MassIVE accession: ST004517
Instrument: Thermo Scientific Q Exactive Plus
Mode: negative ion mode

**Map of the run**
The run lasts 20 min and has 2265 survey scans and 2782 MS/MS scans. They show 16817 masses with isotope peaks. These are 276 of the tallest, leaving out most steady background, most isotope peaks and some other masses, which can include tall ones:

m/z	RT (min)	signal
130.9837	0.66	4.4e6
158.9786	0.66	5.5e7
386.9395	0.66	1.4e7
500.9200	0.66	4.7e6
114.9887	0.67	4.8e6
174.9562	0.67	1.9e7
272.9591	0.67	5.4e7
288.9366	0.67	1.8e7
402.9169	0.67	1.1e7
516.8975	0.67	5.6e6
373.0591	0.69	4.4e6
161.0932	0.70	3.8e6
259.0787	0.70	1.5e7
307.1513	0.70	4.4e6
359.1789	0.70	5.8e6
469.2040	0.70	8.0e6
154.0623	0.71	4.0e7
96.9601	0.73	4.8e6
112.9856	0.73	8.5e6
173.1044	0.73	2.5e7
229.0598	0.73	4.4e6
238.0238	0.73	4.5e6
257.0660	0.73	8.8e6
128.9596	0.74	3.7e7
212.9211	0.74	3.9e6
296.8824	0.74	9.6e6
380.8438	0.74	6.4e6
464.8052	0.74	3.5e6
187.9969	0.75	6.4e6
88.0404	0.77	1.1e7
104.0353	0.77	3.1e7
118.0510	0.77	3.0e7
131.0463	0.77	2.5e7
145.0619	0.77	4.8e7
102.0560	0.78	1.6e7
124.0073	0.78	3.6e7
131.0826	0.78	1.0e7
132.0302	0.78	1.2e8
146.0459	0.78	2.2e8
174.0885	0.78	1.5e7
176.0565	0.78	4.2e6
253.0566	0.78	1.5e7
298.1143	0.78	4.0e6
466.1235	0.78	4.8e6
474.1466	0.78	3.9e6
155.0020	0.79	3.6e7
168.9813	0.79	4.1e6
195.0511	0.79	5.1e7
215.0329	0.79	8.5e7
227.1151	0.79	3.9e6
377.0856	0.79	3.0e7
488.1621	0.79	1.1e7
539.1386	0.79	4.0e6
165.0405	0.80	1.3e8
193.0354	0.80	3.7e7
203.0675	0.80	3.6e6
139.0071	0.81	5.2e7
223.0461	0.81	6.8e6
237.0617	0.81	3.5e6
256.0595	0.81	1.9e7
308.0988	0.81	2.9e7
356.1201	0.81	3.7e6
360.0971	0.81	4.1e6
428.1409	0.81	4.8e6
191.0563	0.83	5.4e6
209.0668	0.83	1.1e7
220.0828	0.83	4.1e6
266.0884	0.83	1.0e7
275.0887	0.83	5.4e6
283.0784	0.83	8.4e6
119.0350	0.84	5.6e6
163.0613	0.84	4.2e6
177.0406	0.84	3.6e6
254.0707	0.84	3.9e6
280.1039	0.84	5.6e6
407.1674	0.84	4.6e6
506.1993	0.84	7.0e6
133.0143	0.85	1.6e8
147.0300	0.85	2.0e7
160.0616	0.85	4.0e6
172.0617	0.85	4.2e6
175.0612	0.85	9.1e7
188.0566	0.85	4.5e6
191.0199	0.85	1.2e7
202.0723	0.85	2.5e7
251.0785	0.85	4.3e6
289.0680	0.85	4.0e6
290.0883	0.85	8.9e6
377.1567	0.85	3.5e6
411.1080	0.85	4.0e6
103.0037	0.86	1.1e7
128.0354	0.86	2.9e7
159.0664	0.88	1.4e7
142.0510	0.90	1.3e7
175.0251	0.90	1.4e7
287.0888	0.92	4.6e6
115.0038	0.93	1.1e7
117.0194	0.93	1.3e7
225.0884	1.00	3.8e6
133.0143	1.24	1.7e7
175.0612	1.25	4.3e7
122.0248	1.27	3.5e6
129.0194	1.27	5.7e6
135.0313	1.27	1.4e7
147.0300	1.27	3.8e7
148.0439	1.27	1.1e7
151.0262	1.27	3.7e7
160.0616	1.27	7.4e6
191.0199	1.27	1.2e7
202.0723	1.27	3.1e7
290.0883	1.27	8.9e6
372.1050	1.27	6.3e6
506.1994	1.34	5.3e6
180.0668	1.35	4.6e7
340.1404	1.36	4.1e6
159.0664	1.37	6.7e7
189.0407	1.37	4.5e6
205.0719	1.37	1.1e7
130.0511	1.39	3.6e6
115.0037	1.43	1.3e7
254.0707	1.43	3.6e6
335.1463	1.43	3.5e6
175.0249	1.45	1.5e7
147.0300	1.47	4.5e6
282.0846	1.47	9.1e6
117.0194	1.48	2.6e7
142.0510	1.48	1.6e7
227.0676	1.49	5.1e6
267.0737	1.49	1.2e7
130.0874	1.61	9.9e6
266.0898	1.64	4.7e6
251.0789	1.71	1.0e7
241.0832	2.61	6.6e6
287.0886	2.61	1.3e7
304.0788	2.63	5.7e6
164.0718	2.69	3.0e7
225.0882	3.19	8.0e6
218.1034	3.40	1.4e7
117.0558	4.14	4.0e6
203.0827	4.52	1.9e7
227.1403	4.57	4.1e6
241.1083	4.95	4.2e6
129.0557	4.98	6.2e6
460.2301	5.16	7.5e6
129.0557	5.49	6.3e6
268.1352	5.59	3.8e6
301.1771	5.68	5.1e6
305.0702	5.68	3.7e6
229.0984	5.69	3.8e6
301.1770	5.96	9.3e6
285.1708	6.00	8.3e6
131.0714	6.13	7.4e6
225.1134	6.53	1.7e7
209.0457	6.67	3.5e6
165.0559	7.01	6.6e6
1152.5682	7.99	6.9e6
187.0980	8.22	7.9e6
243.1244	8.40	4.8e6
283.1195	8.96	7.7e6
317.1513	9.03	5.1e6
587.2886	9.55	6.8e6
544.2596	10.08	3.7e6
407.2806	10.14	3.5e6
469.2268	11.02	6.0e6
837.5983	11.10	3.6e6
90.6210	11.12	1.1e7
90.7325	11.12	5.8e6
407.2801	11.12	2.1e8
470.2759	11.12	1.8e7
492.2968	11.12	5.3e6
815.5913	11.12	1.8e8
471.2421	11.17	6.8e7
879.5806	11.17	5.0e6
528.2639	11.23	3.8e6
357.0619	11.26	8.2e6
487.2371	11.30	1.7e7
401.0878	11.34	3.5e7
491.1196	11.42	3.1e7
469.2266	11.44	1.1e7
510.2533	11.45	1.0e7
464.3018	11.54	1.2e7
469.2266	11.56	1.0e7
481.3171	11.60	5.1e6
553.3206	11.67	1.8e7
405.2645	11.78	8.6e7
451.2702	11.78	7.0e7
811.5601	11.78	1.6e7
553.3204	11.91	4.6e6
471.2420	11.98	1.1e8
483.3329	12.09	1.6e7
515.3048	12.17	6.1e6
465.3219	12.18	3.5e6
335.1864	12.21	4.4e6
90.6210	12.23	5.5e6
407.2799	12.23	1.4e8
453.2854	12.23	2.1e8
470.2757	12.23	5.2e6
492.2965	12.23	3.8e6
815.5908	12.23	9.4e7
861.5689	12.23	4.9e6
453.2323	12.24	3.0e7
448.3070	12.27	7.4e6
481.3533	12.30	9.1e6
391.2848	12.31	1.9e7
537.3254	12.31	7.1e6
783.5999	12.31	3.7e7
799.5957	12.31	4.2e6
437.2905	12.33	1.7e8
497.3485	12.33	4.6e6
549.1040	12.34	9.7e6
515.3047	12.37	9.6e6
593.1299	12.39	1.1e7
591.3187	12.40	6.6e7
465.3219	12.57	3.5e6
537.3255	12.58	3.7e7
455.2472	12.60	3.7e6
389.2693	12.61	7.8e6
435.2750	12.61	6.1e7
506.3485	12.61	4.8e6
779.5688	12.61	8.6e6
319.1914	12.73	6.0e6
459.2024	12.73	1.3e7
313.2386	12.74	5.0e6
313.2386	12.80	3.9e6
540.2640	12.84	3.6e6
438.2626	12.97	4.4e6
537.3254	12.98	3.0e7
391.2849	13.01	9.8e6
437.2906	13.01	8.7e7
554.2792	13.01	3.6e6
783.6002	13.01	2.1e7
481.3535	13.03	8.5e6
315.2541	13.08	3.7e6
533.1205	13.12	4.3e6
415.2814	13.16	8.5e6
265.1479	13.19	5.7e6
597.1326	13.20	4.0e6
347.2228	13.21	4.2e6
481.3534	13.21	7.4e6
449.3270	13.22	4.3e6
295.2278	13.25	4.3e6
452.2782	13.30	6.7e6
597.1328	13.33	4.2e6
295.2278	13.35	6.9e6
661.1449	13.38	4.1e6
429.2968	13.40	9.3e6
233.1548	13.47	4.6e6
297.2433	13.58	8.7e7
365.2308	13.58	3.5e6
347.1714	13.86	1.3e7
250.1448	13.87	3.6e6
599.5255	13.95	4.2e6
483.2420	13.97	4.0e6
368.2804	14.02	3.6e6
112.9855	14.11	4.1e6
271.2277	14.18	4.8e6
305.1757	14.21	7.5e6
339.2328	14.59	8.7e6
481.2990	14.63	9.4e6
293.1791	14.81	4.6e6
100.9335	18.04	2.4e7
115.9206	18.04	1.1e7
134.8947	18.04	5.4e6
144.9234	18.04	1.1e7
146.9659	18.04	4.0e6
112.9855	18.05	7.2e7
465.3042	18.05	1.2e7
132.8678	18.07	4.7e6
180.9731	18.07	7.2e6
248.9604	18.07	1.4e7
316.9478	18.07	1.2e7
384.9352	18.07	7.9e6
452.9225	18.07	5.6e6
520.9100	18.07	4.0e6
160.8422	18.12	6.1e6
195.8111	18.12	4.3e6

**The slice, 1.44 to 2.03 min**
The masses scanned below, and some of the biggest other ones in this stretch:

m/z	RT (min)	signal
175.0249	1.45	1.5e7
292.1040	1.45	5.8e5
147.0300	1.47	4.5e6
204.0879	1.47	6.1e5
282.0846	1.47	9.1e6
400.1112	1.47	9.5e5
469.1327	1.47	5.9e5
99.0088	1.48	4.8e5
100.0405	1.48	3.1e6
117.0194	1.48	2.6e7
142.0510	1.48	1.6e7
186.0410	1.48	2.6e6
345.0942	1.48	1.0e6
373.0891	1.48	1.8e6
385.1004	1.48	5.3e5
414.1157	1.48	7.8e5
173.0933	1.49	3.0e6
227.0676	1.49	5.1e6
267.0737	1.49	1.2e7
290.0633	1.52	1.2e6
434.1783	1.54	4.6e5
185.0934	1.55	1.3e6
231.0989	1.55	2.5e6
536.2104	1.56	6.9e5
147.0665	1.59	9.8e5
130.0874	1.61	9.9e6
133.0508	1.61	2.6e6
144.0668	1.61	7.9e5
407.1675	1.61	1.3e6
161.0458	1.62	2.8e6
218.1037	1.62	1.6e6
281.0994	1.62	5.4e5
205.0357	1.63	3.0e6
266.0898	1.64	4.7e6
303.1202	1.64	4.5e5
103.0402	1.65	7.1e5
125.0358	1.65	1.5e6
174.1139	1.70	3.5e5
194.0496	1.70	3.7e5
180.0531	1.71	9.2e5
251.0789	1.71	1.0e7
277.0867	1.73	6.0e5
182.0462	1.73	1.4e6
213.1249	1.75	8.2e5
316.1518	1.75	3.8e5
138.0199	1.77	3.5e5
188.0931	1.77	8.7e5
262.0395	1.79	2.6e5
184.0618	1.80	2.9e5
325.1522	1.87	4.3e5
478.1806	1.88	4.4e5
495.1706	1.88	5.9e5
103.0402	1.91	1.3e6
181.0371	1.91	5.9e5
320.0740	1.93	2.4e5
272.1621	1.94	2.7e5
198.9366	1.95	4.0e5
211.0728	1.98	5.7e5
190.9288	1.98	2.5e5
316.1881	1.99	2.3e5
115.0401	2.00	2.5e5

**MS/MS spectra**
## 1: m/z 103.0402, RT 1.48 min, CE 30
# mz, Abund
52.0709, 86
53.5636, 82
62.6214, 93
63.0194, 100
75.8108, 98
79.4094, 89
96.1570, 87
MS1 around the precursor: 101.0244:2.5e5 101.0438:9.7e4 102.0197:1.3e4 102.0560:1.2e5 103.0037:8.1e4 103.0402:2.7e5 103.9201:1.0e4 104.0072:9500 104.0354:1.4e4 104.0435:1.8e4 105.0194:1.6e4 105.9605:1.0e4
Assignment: Best ion formula, uncertain: C4H7O3-. A better scan would help confirm this. Much of the strong signal is not assigned to this ion.

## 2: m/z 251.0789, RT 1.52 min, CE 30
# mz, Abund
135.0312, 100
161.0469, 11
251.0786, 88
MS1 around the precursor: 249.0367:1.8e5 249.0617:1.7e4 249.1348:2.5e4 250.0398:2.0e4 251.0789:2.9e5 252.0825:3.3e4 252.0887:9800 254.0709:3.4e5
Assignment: The ion is C10H11N4O4-.
Peak assignments: 251.0786: C10H11N4O4- precursor; 161.0469: C7H5N4O-; 135.0312: C5H3N4O-

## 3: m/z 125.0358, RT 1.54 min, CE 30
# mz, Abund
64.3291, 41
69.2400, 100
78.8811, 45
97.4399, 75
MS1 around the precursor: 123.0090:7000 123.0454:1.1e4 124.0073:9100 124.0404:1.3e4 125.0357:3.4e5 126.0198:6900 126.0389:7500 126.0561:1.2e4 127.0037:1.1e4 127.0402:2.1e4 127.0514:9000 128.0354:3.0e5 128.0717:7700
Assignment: Best ion formula, uncertain: C5H5N2O2-. A better scan would help confirm this. Much of the strong signal is not assigned to this ion.

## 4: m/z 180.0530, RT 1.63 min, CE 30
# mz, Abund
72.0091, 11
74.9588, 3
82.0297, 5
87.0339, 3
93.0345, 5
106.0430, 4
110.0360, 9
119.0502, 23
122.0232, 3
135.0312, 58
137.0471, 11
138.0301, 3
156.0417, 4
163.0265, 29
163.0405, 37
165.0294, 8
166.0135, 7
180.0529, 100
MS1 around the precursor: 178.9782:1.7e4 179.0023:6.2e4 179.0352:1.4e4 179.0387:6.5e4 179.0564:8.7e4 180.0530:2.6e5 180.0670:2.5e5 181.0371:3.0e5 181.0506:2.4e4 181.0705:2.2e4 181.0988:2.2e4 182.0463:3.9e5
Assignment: Ion C6H6N5O2-, likely [M-H]- of C6H7N5O2; structure open. Likely class: Imidazopyrimidines.
Peak assignments: 180.0529: C6H6N5O2- precursor; 138.0301: C5H4N3O2-; 137.0471: C5H5N4O-; 135.0312: C5H3N4O-; 110.0360: C4H4N3O-; 82.0297: C4H4NO-; 72.0091: C2H2NO2-
Possible structures for C6H7N5O2 [M-H]- (probability): 0.22 2-imino-7-methyl-3H-purine-6,8-diol, Cn1c(=O)[nH]c2[nH]c(N)nc(=O)c21; 0.19 2-amino-9-methyl-1,7-dihydropurine-6,8-dione, Cn1c(=O)[nH]c2c(=O)[nH]c(N)nc21; 0.08 2-amino-3-methyl-7,9-dihydropurine-6,8-dione, Cn1c(N)nc(=O)c2[nH]c(=O)[nH]c21; 0.08 Cn1c(=O)[nH]c2c(N)[nH]c(=O)nc21; 0.04 2-amino-4a,5,7,8-tetrahydropteridine-4,6-dione, NC1=NC(=O)C2NC(=O)CNC2=N1; 0.39 not listed

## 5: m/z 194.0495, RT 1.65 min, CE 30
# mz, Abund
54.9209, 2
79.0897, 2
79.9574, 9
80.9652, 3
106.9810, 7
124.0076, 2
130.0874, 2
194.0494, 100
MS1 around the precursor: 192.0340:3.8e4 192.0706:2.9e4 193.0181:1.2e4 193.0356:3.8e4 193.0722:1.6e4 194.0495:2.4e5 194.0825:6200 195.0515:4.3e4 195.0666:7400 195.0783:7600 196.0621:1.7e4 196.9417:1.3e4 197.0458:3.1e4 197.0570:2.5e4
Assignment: The ion is C6H12NO4S-.
Peak assignments: 194.0494: C6H12NO4S- precursor; 130.0874: C6H12NO2-; 124.0076: C2H6NO3S-; 106.9810: C2H3O3S-; 80.9652: HO3S-

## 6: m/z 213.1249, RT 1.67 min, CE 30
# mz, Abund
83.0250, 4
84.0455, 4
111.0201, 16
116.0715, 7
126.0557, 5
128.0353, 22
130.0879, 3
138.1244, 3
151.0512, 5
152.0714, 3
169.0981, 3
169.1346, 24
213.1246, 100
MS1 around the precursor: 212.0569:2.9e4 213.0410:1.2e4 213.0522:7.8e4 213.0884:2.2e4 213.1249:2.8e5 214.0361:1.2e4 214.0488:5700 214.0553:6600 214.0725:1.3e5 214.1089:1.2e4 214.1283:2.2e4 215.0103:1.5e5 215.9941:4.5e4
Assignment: Tentatively H-Pro-Val-OH, CC(C)C(NC(=O)C1CCCN1)C(=O)O or a related isomer (C10H18N2O3, [M-H]-).
Peak assignments: 213.1246: C10H17N2O3- precursor; 169.1346: C9H17N2O-; 169.0981: C8H13N2O2-; 152.0714: C8H10NO2-; 151.0512: C7H7N2O2-; 130.0879: C6H12NO2-; 128.0353: C5H6NO3-; 126.0557: C6H8NO2-; 116.0715: C5H10NO2-; 111.0201: C4H3N2O2-; 84.0455: C4H6NO-; 83.0250: C3H3N2O-

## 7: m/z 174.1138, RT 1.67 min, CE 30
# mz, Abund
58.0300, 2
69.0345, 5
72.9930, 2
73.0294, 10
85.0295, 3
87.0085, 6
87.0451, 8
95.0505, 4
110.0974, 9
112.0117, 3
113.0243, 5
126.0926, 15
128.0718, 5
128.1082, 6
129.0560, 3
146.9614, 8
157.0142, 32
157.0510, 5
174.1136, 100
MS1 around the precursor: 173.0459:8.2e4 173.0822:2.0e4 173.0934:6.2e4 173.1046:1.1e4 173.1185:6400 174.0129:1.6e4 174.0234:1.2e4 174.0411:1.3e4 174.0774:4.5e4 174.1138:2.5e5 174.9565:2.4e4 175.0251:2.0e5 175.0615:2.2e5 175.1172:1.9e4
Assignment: Best ion formula, uncertain: C8H16NO3-.
Peak assignments: 174.1136: C8H16NO3- precursor; 129.0560: C6H9O3-; 128.1082: C7H14NO-; 128.0718: C6H10NO2-; 126.0926: C7H12NO-; 110.0974: C7H12N-; 95.0505: C6H7O-; 87.0451: C4H7O2-; 87.0085: C3H3O3-; 85.0295: C4H5O2-; 73.0294: C3H5O2-; 72.9930: C2HO3-; 69.0345: C4H5O-; 58.0300: C2H4NO-

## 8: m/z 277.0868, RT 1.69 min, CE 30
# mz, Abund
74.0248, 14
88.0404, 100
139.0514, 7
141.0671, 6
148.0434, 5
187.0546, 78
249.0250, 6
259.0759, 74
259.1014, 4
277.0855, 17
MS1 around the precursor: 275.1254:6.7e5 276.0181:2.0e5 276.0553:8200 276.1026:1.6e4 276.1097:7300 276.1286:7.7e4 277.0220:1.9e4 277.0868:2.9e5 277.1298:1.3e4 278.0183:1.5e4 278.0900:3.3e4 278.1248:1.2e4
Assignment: Ion C10H17N2O5S-, likely [M-H]- of C10H18N2O5S; structure open.
Peak assignments: 277.0855: C10H17N2O5S- precursor; 259.0759: C10H15N2O4S-; 187.0546: C7H11N2O2S-; 148.0434: C5H10NO2S-; 141.0671: C6H9N2O2-; 139.0514: C6H7N2O2-; 88.0404: C3H6NO2-; 74.0248: C2H4NO2-

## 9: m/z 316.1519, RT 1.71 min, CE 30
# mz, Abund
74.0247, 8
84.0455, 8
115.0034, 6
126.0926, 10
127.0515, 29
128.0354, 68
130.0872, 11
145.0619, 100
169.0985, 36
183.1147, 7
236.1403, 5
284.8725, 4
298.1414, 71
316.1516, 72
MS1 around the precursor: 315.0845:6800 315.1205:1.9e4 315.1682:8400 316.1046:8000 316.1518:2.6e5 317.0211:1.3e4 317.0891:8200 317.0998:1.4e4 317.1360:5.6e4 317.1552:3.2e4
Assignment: Ion C13H22N3O6-, likely [M-H]- of C13H23N3O6; structure open.
Peak assignments: 316.1516: C13H22N3O6- precursor; 298.1414: C13H20N3O5-; 236.1403: C12H18N3O2-; 183.1147: C9H15N2O2-; 169.0985: C8H13N2O2-; 145.0619: C5H9N2O3-; 130.0872: C6H12NO2-; 128.0354: C5H6NO3-; 127.0515: C5H7N2O2-; 126.0926: C7H12NO-; 115.0034: C4H3O4-; 84.0455: C4H6NO-; 74.0247: C2H4NO2-

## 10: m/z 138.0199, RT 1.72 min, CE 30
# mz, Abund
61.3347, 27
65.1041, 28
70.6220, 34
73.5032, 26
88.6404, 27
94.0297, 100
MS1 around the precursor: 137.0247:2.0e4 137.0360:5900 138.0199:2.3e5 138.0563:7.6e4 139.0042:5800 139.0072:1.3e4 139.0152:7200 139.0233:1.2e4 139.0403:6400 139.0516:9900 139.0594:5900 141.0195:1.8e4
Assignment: The ion is C6H4NO3-. A better scan would help confirm this. Much of the strong signal is not assigned to this ion.

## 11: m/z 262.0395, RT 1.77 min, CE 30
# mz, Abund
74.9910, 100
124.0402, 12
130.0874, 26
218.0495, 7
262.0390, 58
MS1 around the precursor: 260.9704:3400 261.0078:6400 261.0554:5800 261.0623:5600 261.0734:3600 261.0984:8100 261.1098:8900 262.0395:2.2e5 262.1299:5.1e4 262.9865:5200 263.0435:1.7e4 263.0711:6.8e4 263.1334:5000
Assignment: The ion is C9H12NO6S-. Likely class: Carboxylic acids and derivatives.
Peak assignments: 262.0390: C9H12NO6S- precursor; 218.0495: C8H12NO4S-; 130.0874: C6H12NO2-; 124.0402: C6H6NO2-; 74.9910: C2H3OS-

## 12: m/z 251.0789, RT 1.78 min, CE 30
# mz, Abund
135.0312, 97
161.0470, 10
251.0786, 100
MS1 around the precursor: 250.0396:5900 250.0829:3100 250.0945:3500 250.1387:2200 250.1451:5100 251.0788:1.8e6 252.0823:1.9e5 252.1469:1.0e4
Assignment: Likely Deoxyinosine, O=c1[nH]cnc2c1ncn2C1CC(O)C(CO)O1 (C10H12N4O4, [M-H]-).
Peak assignments: 251.0786: C10H11N4O4- precursor; 161.0470: C7H5N4O-; 135.0312: C5H3N4O-
Possible structures for C10H12N4O4 [M-H]- (probability): 0.75 Deoxyinosine, O=c1[nH]cnc2c1ncn2C1CC(O)C(CO)O1; 0.25 not listed

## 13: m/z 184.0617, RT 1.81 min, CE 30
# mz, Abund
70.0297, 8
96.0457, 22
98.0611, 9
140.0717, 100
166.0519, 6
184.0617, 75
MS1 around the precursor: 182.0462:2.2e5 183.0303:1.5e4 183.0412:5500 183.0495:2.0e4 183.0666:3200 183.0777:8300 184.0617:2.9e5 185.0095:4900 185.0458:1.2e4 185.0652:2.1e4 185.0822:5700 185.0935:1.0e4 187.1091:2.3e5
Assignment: Ion C8H10NO4-, likely [M-H]- of C8H11NO4; structure open.
Peak assignments: 184.0617: C8H10NO4- precursor; 140.0717: C7H10NO2-; 98.0611: C5H8NO-; 96.0457: C5H6NO-; 70.0297: C3H4NO-

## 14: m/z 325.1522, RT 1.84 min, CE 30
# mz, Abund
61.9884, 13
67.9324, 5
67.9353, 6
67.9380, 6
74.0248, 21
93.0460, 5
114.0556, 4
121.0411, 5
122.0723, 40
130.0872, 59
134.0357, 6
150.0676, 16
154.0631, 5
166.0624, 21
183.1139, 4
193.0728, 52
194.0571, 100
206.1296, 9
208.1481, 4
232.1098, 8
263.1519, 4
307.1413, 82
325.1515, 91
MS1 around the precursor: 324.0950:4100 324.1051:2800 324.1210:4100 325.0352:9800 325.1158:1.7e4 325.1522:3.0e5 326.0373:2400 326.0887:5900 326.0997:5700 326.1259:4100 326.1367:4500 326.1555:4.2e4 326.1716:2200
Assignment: Best ion formula, uncertain: C14H21N4O5-. Likely class: Carboxylic acids and derivatives.
Peak assignments: 325.1515: C14H21N4O5- precursor; 307.1413: C14H19N4O4-; 263.1519: C13H19N4O2-; 232.1098: C12H14N3O2-; 206.1296: C11H16N3O-; 194.0571: C8H8N3O3-; 193.0728: C8H9N4O2-; 183.1139: C9H15N2O2-; 166.0624: C7H8N3O2-; 150.0676: C7H8N3O-; 134.0357: C6H4N3O-; 130.0872: C6H12NO2-; 122.0723: C6H8N3-; 121.0411: C6H5N2O-; 114.0556: C5H8NO2-; 93.0460: C5H5N2-; 74.0248: C2H4NO2-

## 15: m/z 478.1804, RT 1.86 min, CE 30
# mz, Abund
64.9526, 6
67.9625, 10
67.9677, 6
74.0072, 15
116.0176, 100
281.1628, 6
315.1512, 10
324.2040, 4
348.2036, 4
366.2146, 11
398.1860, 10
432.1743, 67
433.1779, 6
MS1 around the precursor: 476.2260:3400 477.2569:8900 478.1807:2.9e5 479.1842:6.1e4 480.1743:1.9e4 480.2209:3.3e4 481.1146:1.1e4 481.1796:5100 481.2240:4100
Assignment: Neutral losses: CH2O2 to 432.1743.

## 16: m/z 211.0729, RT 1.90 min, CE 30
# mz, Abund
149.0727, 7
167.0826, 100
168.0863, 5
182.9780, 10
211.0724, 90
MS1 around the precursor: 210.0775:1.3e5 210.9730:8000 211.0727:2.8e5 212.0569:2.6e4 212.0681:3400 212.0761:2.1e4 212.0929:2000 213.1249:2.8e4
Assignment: Ion C9H11N2O4-, likely [M-H]- of C9H12N2O4; structure open.
Peak assignments: 211.0724: C9H11N2O4- precursor; 167.0826: C8H11N2O2-; 149.0727: C8H9N2O-

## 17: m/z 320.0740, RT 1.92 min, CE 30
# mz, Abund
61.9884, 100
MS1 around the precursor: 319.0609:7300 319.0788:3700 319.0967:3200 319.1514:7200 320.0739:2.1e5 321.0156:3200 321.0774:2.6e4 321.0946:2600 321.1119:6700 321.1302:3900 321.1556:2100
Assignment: Ranked ion formulas (unconfirmed): C10H14N3O9-, score 0.86; C16H12F2NO4-, score 0.09.

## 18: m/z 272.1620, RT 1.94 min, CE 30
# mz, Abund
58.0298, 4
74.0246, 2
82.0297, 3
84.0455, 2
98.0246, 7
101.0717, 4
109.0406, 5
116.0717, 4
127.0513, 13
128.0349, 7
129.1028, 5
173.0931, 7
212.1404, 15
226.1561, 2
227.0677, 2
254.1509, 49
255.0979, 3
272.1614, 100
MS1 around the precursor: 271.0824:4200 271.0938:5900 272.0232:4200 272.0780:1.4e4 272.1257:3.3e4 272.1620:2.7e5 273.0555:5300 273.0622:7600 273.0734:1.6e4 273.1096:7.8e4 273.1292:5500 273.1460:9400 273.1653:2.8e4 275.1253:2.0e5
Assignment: The ion is C12H22N3O4-.
Peak assignments: 272.1614: C12H22N3O4- precursor; 254.1509: C12H20N3O3-; 226.1561: C11H20N3O2-; 212.1404: C10H18N3O2-; 173.0931: C7H13N2O3-; 129.1028: C6H13N2O-; 128.0349: C5H6NO3-; 127.0513: C5H7N2O2-; 116.0717: C5H10NO2-; 109.0406: C5H5N2O-; 101.0717: C4H9N2O-; 98.0246: C4H4NO2-; 84.0455: C4H6NO-; 82.0297: C4H4NO-; 74.0246: C2H4NO2-; 58.0298: C2H4NO-

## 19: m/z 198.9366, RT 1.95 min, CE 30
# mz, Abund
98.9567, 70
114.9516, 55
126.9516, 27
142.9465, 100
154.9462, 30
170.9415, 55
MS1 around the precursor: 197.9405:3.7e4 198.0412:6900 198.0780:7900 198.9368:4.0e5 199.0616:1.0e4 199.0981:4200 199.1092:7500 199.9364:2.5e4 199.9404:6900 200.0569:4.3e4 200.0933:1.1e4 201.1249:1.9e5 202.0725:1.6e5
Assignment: Likely inorganic or metal-containing ion.

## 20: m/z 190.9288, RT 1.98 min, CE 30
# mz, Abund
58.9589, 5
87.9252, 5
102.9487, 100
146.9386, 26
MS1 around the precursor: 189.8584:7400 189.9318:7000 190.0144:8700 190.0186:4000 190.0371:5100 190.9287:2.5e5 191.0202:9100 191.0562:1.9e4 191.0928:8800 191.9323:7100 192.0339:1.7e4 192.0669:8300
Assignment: Likely inorganic or metal-containing ion.

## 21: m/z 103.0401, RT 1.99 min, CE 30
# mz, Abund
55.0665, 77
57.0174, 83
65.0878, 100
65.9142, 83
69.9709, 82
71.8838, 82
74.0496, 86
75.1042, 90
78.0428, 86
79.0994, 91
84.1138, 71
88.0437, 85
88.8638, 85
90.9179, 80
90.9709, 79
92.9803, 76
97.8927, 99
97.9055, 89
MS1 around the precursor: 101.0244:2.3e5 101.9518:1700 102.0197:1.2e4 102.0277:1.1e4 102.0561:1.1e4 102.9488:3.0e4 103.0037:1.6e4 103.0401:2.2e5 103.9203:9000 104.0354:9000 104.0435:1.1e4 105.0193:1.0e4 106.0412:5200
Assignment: Best ion formula, uncertain: C4H7O3-. Much of the strong signal is not assigned to this ion.

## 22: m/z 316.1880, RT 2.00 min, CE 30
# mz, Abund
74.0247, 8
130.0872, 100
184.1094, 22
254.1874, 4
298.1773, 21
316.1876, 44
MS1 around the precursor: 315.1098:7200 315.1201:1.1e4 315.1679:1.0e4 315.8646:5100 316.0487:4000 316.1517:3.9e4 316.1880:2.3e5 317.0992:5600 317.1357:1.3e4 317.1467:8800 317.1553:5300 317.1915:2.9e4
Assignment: Ion C14H26N3O5-, likely [M-H]- of C14H27N3O5; structure open.
Peak assignments: 316.1876: C14H26N3O5- precursor; 298.1773: C14H24N3O4-; 254.1874: C13H24N3O2-; 184.1094: C8H14N3O2-; 130.0872: C6H12NO2-; 74.0247: C2H4NO2-

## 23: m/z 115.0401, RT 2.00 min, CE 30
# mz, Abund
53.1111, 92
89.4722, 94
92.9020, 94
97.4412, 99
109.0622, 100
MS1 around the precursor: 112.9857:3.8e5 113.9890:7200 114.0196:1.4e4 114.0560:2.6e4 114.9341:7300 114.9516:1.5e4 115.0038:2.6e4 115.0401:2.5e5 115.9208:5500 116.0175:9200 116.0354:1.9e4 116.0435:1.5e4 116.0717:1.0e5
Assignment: The ion is C5H7O3-. A better scan would help confirm this. Much of the strong signal is not assigned to this ion.

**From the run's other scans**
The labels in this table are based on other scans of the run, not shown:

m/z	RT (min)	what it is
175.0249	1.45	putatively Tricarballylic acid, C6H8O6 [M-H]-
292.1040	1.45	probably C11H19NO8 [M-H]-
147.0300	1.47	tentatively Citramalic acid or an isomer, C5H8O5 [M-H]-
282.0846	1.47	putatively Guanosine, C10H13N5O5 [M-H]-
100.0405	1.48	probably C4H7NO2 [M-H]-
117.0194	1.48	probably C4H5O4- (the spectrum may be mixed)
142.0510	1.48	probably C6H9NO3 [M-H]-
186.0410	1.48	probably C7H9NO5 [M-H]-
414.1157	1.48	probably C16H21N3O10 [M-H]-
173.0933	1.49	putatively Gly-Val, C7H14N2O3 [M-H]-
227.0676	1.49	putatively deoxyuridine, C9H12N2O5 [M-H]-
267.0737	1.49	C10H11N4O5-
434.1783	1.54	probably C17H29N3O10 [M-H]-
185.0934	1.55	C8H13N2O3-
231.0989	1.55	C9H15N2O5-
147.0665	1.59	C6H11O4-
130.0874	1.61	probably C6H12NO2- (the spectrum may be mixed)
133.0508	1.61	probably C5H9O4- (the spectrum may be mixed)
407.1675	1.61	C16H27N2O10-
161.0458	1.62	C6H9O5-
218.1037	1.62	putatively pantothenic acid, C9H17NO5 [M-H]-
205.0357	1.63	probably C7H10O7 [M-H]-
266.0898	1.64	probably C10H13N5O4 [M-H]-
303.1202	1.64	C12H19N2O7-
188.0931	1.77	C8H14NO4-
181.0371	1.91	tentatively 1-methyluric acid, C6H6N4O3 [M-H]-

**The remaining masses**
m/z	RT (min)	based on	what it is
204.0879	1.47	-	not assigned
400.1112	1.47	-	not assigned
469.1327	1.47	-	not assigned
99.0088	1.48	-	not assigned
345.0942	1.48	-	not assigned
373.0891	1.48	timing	probably [2M-H]- of the molecule that gives 186.0410 (C7H9NO5)
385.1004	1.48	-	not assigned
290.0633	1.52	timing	probably [M+NO3]- of the molecule that gives 227.0676 (putatively deoxyuridine)
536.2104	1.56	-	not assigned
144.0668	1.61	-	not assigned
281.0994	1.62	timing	probably [M+NO3]- of the molecule that gives 218.1037 (putatively pantothenic acid)
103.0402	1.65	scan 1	tentatively C4H7O3- (the spectrum may be mixed)
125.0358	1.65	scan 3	tentatively C5H5N2O2- (the spectrum may be mixed)
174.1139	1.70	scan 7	tentatively C8H16NO3-
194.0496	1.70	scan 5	C6H12NO4S-
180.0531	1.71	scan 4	probably C6H7N5O2 [M-H]-
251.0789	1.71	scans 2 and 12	likely Deoxyinosine, C10H12N4O4 [M-H]-
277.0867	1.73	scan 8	probably C10H18N2O5S [M-H]-
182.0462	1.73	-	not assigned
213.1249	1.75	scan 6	tentatively H-Pro-Val-OH or an isomer, C10H18N2O3 [M-H]-
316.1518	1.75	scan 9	probably C13H23N3O6 [M-H]-
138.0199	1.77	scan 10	probably C6H4NO3- (the spectrum may be mixed)
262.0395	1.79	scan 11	C9H12NO6S-
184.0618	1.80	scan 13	probably C8H11NO4 [M-H]-
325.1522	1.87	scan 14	tentatively C14H21N4O5-
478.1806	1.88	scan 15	not assigned
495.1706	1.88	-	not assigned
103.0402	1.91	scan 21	tentatively C4H7O3- (the spectrum may be mixed)
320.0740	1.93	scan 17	not assigned
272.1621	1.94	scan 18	C12H22N3O4-
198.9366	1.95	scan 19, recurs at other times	probably an inorganic or metal-containing ion (perhaps background, or a peak's tail)
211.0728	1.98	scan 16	probably C9H12N2O4 [M-H]-
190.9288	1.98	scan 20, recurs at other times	probably an inorganic or metal-containing ion (perhaps background, or a peak's tail)
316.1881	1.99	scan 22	probably C14H27N3O5 [M-H]-
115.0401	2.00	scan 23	probably C5H7O3- (the spectrum may be mixed)

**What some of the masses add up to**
- At 1.48 min, 2 masses probably come from one molecule, C7H9NO5: 186.0410 [M-H]- and 373.0891 [2M-H]-.
- At 1.49 min, 2 masses probably come from one molecule, putatively deoxyuridine (C9H12N2O5): 227.0676 [M-H]- and 290.0633 [M+NO3]-.
- At 1.62 min, 2 masses probably come from one molecule, putatively pantothenic acid (C9H17NO5): 218.1037 [M-H]- and 281.0994 [M+NO3]-.